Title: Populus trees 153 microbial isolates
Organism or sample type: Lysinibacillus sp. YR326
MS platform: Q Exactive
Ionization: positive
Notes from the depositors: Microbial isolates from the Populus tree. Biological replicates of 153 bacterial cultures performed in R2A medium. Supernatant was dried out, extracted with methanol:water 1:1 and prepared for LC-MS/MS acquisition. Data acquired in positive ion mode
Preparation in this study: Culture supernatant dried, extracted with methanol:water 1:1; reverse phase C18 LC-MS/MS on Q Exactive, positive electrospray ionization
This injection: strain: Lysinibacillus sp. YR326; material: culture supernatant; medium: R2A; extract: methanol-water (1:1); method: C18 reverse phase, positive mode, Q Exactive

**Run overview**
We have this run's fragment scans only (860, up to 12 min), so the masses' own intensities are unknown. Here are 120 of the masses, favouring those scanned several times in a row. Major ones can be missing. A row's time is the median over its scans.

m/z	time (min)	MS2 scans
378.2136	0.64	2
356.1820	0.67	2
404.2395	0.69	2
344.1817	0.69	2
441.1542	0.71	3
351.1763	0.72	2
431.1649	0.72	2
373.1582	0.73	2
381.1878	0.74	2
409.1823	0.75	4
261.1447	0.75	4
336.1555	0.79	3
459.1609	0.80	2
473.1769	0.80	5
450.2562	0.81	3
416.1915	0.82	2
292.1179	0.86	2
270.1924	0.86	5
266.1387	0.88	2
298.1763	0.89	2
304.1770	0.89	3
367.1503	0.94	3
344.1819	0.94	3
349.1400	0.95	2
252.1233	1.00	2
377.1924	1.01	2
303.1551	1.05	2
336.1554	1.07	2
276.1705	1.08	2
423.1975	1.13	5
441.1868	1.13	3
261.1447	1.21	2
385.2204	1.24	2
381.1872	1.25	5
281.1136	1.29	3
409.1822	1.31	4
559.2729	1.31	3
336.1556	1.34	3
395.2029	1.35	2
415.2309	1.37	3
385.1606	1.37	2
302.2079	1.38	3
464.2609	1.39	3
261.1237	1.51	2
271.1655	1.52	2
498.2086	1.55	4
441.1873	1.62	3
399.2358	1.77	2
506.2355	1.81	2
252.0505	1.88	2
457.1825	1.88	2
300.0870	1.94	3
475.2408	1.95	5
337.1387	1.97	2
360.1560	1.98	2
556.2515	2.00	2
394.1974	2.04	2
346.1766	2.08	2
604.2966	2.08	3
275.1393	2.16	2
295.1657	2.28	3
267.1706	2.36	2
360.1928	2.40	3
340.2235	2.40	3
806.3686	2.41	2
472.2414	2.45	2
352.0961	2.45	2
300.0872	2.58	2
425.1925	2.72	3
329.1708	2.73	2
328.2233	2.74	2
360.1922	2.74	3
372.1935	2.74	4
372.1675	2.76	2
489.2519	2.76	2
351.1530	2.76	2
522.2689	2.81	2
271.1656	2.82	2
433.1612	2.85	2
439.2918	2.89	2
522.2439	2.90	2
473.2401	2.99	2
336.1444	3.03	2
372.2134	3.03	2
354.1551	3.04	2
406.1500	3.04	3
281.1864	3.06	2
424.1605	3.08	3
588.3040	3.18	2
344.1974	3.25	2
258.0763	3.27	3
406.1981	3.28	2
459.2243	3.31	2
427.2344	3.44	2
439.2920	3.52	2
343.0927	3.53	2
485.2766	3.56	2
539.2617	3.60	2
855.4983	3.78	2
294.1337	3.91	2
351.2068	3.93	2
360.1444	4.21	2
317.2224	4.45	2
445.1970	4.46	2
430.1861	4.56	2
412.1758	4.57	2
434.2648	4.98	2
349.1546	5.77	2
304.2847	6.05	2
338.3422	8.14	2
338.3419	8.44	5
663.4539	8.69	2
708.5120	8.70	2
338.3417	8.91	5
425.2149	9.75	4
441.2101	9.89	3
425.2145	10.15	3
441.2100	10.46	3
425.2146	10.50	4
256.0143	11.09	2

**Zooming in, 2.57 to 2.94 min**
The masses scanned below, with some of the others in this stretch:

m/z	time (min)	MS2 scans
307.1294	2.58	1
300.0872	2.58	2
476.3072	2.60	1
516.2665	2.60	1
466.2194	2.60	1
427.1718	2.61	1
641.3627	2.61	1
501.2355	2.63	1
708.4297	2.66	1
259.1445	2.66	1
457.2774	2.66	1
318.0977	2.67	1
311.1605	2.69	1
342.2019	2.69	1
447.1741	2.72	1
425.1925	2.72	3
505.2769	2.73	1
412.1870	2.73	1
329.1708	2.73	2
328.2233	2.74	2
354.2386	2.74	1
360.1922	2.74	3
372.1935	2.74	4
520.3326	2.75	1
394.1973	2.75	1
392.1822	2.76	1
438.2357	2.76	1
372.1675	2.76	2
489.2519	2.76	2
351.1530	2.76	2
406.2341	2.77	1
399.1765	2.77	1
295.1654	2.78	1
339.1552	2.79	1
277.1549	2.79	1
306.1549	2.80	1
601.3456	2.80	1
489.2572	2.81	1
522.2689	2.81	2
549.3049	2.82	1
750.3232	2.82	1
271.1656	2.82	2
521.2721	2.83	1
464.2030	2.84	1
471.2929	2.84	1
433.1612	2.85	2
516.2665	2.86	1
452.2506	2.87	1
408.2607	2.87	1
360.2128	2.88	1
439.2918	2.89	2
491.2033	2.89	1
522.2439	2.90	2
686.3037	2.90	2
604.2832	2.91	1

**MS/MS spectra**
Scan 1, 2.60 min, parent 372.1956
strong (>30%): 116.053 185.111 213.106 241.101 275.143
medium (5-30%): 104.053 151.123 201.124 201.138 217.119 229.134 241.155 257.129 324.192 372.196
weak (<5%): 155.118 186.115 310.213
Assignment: Likely formula C17H29N3O4S ([M+H]+, ion C17H30N3O4S+). A better scan would help confirm this. Confidence 0.76.
Annotated peaks: 372.196: C17H30N3O4S+ (precursor) | 324.192: C16H26N3O4+ loss of CH4S | 310.213: C16H28N3O3+ loss of CH2OS | 275.143: C12H23N2O3S+ loss of C5H7NO | 257.129: C15H17N2O2+ | 241.155: C12H21N2O3+ | 241.101: C11H17N2O2S+ | 229.134: C14H17N2O+ | 217.119: C9H17N2O4+ | 213.106: C10H17N2OS+ | 201.138: C13H17N2+ | 201.124: C9H17N2O3+ | 185.111: C9H17N2S+ | 151.123: C9H15N2+ | 116.053: C5H10NS+ | 104.053: C4H10NS+

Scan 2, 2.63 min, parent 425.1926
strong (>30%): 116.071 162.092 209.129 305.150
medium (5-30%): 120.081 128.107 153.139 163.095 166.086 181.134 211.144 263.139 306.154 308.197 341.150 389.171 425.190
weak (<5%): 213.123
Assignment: Likely formula C20H28N2O8 ([M+H]+, ion C20H29N2O8+). Confidence 0.77.
Annotated peaks: 425.190: C20H29N2O8+ (precursor) | 389.171: C20H25N2O6+ loss of 2 H2O | 341.150: C19H21N2O4+ | 305.150: C16H21N2O4+ | 263.139: C14H19N2O3+ | 213.123: C10H17N2O3+ | 211.144: C11H19N2O2+ | 209.129: C11H17N2O2+ | 181.134: C10H17N2O+ | 166.086: C9H12NO2+ | 162.092: C10H12NO+ | 153.139: C9H17N2+ | 128.107: C7H14NO+ | 116.071: C5H10NO2+

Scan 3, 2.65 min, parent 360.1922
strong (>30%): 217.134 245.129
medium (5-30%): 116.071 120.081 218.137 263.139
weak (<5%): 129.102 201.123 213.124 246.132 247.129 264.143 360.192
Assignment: [M+H]+ of C19H25N3O4; probably Pro-Phe-Pro, O=C(NC(Cc1ccccc1)C(=O)N1CCCC1C(=O)O)C1CCCN1 or a near isomer. Confidence 0.73. Class: Polypeptides.
Annotated peaks: 360.192: C19H26N3O4+ (precursor) | 263.139: C14H19N2O3+ loss of C5H7NO | 245.129: C14H17N2O2+ | 217.134: C13H17N2O+ | 116.071: C5H10NO2+

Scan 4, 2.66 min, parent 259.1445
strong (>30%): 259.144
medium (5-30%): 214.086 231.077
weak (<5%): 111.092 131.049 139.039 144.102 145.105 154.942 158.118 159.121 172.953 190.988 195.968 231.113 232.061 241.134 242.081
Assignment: Best ion formula, uncertain: C15H19N2O2+. Confidence 0.78.
Annotated peaks: 259.144: C15H19N2O2+ (precursor) | 241.134: C15H17N2O+ loss of H2O | 231.113: C13H15N2O2+ loss of C2H4 | 214.086: C13H12NO2+ loss of C2H7N | 144.102: C7H14NO2+ | 131.049: C9H7O+ | 111.092: C6H11N2+

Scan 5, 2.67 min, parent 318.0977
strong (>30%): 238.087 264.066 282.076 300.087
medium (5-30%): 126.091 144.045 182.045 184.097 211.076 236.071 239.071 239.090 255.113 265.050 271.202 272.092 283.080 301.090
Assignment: Likely formula C16H15NO6 ([M+H]+, ion C16H16NO6+). Confidence 0.93.
Annotated peaks: 300.087: C16H14NO5+ loss of H2O | 282.076: C16H12NO4+ loss of 2 H2O | 272.092: C15H14NO4+ loss of CH2O2 | 265.050: C16H9O4+ loss of 2 H2O + NH3 | 264.066: C16H10NO3+ loss of 3 H2O | 239.071: C15H11O3+ loss of CH5NO3 | 238.087: C15H12NO2+ loss of CH4O4 | 236.071: C15H10NO2+ | 211.076: C14H11O2+ | 182.045: C8H8NO4+ | 144.045: C9H6NO+

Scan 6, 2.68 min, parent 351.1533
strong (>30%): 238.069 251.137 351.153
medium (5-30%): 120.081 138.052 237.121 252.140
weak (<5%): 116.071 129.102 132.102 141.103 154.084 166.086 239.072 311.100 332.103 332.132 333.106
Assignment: Likely formula C15H24N2O6 ([M+Na]+, ion C15H24N2NaO6+). Confidence 0.98.
Chance of each structure for C15H24N2O6 [M+Na]+: CC(C)CC(NC(=O)C1CCCN1C(=O)CCC(=O)O)C(=O)O (in silico) (7%) | CCC(C)C(NC(=O)C1CCCN1C(=O)CCC(=O)O)C(=O)O (in silico) (6%) | something else (87%)
Annotated peaks: 351.153: C15H24N2NaO6+ (precursor) | 251.137: C11H20N2NaO3+ | 238.069: C9H13NNaO5+ | 237.121: C10H18N2NaO3+ | 154.084: C6H13NNaO2+ | 138.052: C5H9NNaO2+

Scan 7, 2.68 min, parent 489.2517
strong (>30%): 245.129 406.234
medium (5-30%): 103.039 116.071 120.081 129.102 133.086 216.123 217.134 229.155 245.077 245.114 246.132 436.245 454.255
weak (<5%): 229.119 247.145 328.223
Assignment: Possibly a dimer of the ion at 245.129. Small ions: 133.086 C6H13O3+, 129.102 C6H13N2O+, 116.071 C5H10NO2+, 103.039 C4H7O3+.

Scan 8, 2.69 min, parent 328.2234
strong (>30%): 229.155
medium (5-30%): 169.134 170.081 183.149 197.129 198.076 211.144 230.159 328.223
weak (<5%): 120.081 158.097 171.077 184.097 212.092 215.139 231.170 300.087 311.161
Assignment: Likely formula C16H29N3O4 ([M+H]+, ion C16H30N3O4+). Confidence 1.00. Class: Carboxylic acids and derivatives.
Chance of each structure for C16H29N3O4 [M+H]+: Diprotin B, CC(C)CC(NC(=O)C1CCCN1C(=O)C(N)C(C)C)C(=O)O (19%) | CCC(C)C(NC(=O)C1CCCN1C(=O)C(N)C(C)C)C(=O)O (9%) | something else (72%)
Annotated peaks: 328.223: C16H30N3O4+ (precursor) | 229.155: C11H21N2O3+ loss of C5H9NO | 211.144: C11H19N2O2+ | 198.076: C9H12NO4+ | 197.129: C10H17N2O2+ | 183.149: C10H19N2O+ | 170.081: C8H12NO3+ | 169.134: C9H17N2O+ | 158.097: C11H12N+

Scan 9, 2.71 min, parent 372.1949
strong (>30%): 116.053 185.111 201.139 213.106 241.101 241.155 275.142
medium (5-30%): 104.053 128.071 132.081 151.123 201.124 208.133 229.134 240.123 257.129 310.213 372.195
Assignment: Best ion formula, uncertain: C17H30N3O4S+. A better scan would help confirm this. Confidence 0.72.
Annotated peaks: 372.195: C17H30N3O4S+ (precursor) | 310.213: C16H28N3O3+ loss of CH2OS | 275.142: C12H23N2O3S+ loss of C5H7NO | 257.129: C15H17N2O2+ | 241.155: C12H21N2O3+ | 241.101: C11H17N2O2S+ | 240.123: C12H18NO4+ | 229.134: C14H17N2O+ | 213.106: C10H17N2OS+ | 208.133: C12H18NO2+ | 201.139: C13H17N2+ | 201.124: C9H17N2O3+ | 185.111: C9H17N2S+ | 151.123: C9H15N2+ | 132.081: C9H10N+ | 128.071: C6H10NO2+ | 116.053: C5H10NS+ | 104.053: C4H10NS+

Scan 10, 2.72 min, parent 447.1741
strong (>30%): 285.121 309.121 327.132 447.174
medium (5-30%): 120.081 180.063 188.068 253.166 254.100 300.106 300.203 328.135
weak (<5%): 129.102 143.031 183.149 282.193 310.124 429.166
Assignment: Appears at about the same time as scan 2, and together they fit one molecule, C20H28N2O8, as [M+H]+ there and [M+Na]+ here. So this ion is probably C20H28N2NaO8+.
Annotated peaks: 447.174: C20H28N2NaO8+ (precursor) | 327.132: C16H20N2NaO4+ | 309.121: C16H18N2NaO3+ | 300.106: C11H19NNaO7+ | 285.121: C14H18N2NaO3+ | 254.100: C10H17NNaO5+ | 188.068: C9H11NNaO2+ | 183.149: C10H19N2O+ | 180.063: C7H11NNaO3+ | 143.031: C4H8NaO4+

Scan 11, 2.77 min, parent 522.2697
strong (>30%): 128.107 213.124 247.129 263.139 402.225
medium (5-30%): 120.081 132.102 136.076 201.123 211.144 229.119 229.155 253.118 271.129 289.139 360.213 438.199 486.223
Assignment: Best ion formula, uncertain: C27H40NO9+. The call may need more than this one scan. Some main peaks are unassigned, so the spectrum may be mixed.

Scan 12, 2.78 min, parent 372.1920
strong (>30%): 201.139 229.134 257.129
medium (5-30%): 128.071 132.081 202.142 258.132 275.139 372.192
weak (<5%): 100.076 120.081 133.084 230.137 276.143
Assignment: Likely formula C20H25N3O4 ([M+H]+, ion C20H26N3O4+). Confidence 0.98. Class: Carboxylic acids and derivatives.
Annotated peaks: 372.192: C20H26N3O4+ (precursor) | 275.139: C15H19N2O3+ loss of C5H7NO | 257.129: C15H17N2O2+ | 229.134: C14H17N2O+ | 201.139: C13H17N2+ | 132.081: C9H10N+ | 128.071: C6H10NO2+

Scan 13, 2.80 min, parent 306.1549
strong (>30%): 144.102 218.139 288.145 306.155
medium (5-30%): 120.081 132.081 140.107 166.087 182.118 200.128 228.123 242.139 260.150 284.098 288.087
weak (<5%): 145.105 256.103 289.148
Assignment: Likely formula C13H23NO7 ([M+H]+, ion C13H24NO7+). Confidence 0.86.
Annotated peaks: 306.155: C13H24NO7+ (precursor) | 288.145: C13H22NO6+ loss of H2O | 260.150: C12H22NO5+ loss of CH2O2 | 242.139: C12H20NO4+ loss of CH2O2 + H2O | 228.123: C11H18NO4+ loss of C2H6O3 | 218.139: C10H20NO4+ loss of C3H4O3 | 200.128: C10H18NO3+ | 182.118: C10H16NO2+ | 166.087: C9H12NO2+ | 144.102: C7H14NO2+ | 140.107: C8H14NO+ | 132.081: C9H10N+

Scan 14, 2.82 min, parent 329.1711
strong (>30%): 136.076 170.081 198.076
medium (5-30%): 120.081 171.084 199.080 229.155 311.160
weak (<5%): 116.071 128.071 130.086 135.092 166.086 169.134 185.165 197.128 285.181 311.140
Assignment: Comes out with scan 6, and the two masses fit one molecule, C15H24N2O6, as [M+Na]+ there and [M+H]+ here. So this ion is probably C15H25N2O6+.
Annotated peaks: 311.160: C15H23N2O5+ loss of H2O | 285.181: C14H25N2O4+ loss of CO2 | 229.155: C11H21N2O3+ | 198.076: C9H12NO4+ | 170.081: C8H12NO3+ | 169.134: C9H17N2O+ | 136.076: C8H10NO+

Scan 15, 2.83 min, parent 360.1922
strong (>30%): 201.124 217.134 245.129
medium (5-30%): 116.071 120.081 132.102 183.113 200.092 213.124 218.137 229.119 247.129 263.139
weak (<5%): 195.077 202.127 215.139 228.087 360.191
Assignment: Likely formula C19H25N3O4 ([M+H]+, ion C19H26N3O4+). Confidence 0.95. Class: Polypeptides.
Chance of each structure for C19H25N3O4 [M+H]+: Pro-Phe-Pro, O=C(NC(Cc1ccccc1)C(=O)N1CCCC1C(=O)O)C1CCCN1 (46%) | Phe-Pro-Pro, NC(Cc1ccccc1)C(=O)N1CCCC1C(=O)N1CCCC1C(=O)O (19%) | something else (35%)
Annotated peaks: 360.191: C19H26N3O4+ (precursor) | 263.139: C14H19N2O3+ loss of C5H7NO | 245.129: C14H17N2O2+ | 229.119: C10H17N2O4+ | 217.134: C13H17N2O+ | 213.124: C10H17N2O3+ | 201.124: C9H17N2O3+ | 200.092: C9H14NO4+ | 183.113: C9H15N2O2+ | 132.102: C6H14NO2+ | 116.071: C5H10NO2+

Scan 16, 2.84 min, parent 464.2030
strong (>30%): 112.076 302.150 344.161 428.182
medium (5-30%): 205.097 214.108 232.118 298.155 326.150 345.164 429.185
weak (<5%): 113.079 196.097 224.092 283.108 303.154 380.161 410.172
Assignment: Likely formula C22H29N3O8 ([M+H]+, ion C22H30N3O8+). Confidence 0.96.
Annotated peaks: 428.182: C22H26N3O6+ loss of 2 H2O | 380.161: C21H22N3O4+ | 344.161: C18H22N3O4+ | 326.150: C18H20N3O3+ | 302.150: C16H20N3O3+ | 298.155: C17H20N3O2+ | 232.118: C10H18NO5+ | 214.108: C10H16NO4+ | 205.097: C11H13N2O2+ | 196.097: C10H14NO3+ | 112.076: C6H10NO+

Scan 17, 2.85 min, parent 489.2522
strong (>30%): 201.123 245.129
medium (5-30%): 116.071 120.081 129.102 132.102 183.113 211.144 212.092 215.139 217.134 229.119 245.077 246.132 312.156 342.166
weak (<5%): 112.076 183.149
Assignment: Possibly a dimer of the ion at 245.129. Small ions: 132.102 C6H14NO2+, 129.102 C6H13N2O+, 116.071 C5H10NO2+.

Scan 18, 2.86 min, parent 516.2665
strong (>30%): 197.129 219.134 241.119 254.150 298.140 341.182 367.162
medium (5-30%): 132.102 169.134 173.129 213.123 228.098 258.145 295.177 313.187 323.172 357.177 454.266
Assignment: Likely formula C22H37N5O9 ([M+H]+, ion C22H38N5O9+). Confidence 0.97. Class: Carboxylic acids and derivatives.
Annotated peaks: 454.266: C21H36N5O6+ loss of CH2O3 | 367.162: C16H23N4O6+ | 357.177: C15H25N4O6+ | 341.182: C15H25N4O5+ | 313.187: C14H25N4O4+ | 298.140: C13H20N3O5+ | 295.177: C14H23N4O3+ | 258.145: C11H20N3O4+ | 254.150: C12H20N3O3+ | 241.119: C11H17N2O4+ | 228.098: C9H14N3O4+ | 219.134: C9H19N2O4+ | 213.123: C10H17N2O3+ | 197.129: C10H17N2O2+ | 173.129: C8H17N2O2+ | 169.134: C9H17N2O+ | 132.102: C6H14NO2+

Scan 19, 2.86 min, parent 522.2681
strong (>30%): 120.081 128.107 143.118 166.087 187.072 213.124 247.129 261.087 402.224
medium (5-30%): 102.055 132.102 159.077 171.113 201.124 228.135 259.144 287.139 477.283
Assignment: Best ion formula, uncertain: C27H40NO9+. The call may need more than this one scan. Some main peaks are unassigned, so the spectrum may be mixed.

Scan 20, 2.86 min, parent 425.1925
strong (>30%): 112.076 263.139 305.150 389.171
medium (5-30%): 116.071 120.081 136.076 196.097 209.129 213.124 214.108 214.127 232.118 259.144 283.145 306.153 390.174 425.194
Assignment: Likely formula C20H28N2O8 ([M+H]+, ion C20H29N2O8+). Confidence 0.97. Class: Carboxylic acids and derivatives.
Annotated peaks: 425.194: C20H29N2O8+ (precursor) | 389.171: C20H25N2O6+ loss of 2 H2O | 305.150: C16H21N2O4+ | 283.145: C17H19N2O2+ | 263.139: C14H19N2O3+ | 259.144: C15H19N2O2+ | 232.118: C10H18NO5+ | 214.108: C10H16NO4+ | 213.124: C10H17N2O3+ | 209.129: C11H17N2O2+ | 196.097: C10H14NO3+ | 136.076: C8H10NO+ | 116.071: C5H10NO2+ | 112.076: C6H10NO+

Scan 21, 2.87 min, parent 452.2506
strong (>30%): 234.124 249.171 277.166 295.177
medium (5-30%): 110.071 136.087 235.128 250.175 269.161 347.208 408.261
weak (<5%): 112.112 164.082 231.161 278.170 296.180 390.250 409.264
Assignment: Best ion formula, uncertain: C21H34N5O6+. Confidence 0.60.
Annotated peaks: 408.261: C20H34N5O4+ loss of CO2 | 347.208: C18H27N4O3+ | 295.177: C14H23N4O3+ | 277.166: C14H21N4O2+ | 269.161: C12H21N4O3+ | 249.171: C13H21N4O+ | 234.124: C12H16N3O2+ | 164.082: C8H10N3O+ | 136.087: C7H10N3+ | 110.071: C5H8N3+

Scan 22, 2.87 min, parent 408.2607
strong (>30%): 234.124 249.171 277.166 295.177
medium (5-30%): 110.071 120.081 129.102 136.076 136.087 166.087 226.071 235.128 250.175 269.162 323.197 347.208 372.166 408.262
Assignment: Likely formula C20H33N5O4 ([M+H]+, ion C20H34N5O4+). Confidence 0.83.
Annotated peaks: 408.262: C20H34N5O4+ (precursor) | 347.208: C18H27N4O3+ loss of C2H7NO | 323.197: C17H27N2O4+ loss of C3H7N3 | 295.177: C14H23N4O3+ | 277.166: C14H21N4O2+ | 269.162: C12H21N4O3+ | 249.171: C13H21N4O+ | 234.124: C12H16N3O2+ | 166.087: C9H12NO2+ | 136.087: C7H10N3+ | 136.076: C8H10NO+ | 129.102: C6H13N2O+ | 110.071: C5H8N3+

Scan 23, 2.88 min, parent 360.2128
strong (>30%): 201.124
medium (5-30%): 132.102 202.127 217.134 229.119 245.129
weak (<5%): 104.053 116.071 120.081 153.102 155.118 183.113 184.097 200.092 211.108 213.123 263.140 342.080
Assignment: Likely formula C16H29N3O6 ([M+H]+, ion C16H30N3O6+). Confidence 0.99.
Annotated peaks: 245.129: C14H17N2O2+ | 229.119: C10H17N2O4+ | 217.134: C13H17N2O+ | 201.124: C9H17N2O3+ | 183.113: C9H15N2O2+ | 132.102: C6H14NO2+

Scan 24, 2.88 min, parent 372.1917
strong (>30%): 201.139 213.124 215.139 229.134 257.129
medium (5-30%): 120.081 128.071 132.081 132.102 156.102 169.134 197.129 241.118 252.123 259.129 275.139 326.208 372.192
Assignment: Best ion formula, uncertain: C20H26N3O4+. Confidence 0.53.
Annotated peaks: 372.192: C20H26N3O4+ (precursor) | 275.139: C15H19N2O3+ loss of C5H7NO | 257.129: C15H17N2O2+ | 252.123: C13H18NO4+ | 241.118: C11H17N2O4+ | 229.134: C14H17N2O+ | 215.139: C10H19N2O3+ | 213.124: C10H17N2O3+ | 201.139: C13H17N2+ | 197.129: C10H17N2O2+ | 169.134: C9H17N2O+ | 156.102: C8H14NO2+ | 132.102: C6H14NO2+ | 132.081: C9H10N+ | 128.071: C6H10NO2+

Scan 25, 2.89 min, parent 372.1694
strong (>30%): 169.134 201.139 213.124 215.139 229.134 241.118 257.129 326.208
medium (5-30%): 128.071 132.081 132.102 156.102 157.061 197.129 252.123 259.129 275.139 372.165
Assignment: Small ions: 169.134 C9H17N2O+, 157.061 C6H9N2O3+, 156.102 C8H14NO2+, 132.102 C6H14NO2+, 132.081 C9H10N+, 128.071 C6H10NO2+.

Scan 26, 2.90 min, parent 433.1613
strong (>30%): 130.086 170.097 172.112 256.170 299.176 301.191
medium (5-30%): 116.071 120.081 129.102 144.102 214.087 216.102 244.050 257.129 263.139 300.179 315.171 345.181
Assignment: Tentative formulas, best first: C21H25N2O8+, score 0.90. If right, neutral C21H24N2O8, [M+H]+. If C21H25N2O8+: assigned product ions: 345.181 C19H25N2O4+, 315.171 C18H23N2O3+, 301.191 C18H25N2O2+, 299.176 C18H23N2O2+, 263.139 C14H19N2O3+, 257.129 C15H17N2O2+, 256.170 C17H22NO+, 216.102 C13H14NO2+, 214.087 C13H12NO2+, 172.112 C12H14N+, 170.097 C12H12N+, 144.102 C7H14NO2+, 130.086 C6H12NO2+, 129.102 C6H13N2O+, 116.071 C5H10NO2+.

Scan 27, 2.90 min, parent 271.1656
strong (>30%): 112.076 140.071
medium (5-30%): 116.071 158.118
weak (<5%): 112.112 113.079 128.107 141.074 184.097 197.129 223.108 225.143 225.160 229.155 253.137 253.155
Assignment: Likely formula C13H22N2O4 ([M+H]+, ion C13H23N2O4+). Confidence 0.99. Class: Carboxylic acids and derivatives.
Annotated peaks: 225.160: C12H21N2O2+ loss of CH2O2 | 158.118: C8H16NO2+ | 140.071: C7H10NO2+ | 116.071: C5H10NO2+ | 112.076: C6H10NO+

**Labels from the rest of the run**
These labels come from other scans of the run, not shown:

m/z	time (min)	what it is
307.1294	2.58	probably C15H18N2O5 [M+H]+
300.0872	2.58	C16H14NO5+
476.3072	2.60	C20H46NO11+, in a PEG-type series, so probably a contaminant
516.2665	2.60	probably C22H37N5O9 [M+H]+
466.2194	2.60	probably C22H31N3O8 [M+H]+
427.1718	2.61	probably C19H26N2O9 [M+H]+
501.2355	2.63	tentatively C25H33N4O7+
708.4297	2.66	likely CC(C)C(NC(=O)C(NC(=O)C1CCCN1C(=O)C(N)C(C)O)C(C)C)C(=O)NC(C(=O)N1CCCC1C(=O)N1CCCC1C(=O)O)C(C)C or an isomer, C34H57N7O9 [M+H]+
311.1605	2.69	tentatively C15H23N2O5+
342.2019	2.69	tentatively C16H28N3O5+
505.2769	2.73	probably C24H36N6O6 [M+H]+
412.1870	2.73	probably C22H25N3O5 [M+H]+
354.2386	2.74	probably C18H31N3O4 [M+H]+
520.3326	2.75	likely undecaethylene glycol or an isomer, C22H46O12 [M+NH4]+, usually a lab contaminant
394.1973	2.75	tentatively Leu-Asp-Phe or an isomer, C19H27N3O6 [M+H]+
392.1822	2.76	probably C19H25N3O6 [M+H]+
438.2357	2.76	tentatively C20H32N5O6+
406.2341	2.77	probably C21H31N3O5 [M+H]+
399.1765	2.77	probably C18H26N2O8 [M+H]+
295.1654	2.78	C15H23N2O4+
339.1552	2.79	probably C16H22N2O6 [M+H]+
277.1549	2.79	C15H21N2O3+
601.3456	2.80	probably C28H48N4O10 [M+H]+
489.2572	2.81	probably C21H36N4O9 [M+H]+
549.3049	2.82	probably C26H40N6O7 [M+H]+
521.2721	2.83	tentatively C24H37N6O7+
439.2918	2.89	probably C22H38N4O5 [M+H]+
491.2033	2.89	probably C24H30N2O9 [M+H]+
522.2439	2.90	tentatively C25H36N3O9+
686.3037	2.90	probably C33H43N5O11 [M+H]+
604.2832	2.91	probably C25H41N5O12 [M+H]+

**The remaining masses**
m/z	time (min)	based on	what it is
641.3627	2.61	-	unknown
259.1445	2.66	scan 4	tentatively C15H19N2O2+
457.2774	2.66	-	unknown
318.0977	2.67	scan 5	probably C16H15NO6 [M+H]+
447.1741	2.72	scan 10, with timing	probably [M+Na]+ of the molecule that gives 425.1925 (C20H28N2O8)
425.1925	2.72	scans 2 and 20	probably C20H28N2O8 [M+H]+
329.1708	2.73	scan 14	probably C15H24N2O6 [M+H]+
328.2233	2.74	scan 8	probably C16H29N3O4 [M+H]+
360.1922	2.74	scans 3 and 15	likely Pro-Phe-Pro or an isomer, C19H25N3O4 [M+H]+
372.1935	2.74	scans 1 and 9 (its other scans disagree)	probably C17H29N3O4S [M+H]+
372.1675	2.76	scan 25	unknown
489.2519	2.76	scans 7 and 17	unknown
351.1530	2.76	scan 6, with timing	probably [M+Na]+ of the molecule that gives 329.1708 (C15H24N2O6)
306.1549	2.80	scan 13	probably C13H23NO7 [M+H]+
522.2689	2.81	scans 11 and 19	tentatively C27H40NO9+ (the spectrum may be mixed)
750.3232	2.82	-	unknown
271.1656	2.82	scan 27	probably C13H22N2O4 [M+H]+
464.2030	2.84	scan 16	probably C22H29N3O8 [M+H]+
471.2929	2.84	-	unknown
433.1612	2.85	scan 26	unknown
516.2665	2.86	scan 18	probably C22H37N5O9 [M+H]+
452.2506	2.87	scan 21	tentatively C21H34N5O6+
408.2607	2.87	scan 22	probably C20H33N5O4 [M+H]+
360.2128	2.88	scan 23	probably C16H29N3O6 [M+H]+

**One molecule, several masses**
- At 2.72 min, 2 masses probably come from one molecule, C20H28N2O8: 425.1925 [M+H]+ and 447.1741 [M+Na]+.
- At 2.73 min, 2 masses probably come from one molecule, C15H24N2O6: 329.1708 [M+H]+ and 351.1530 [M+Na]+.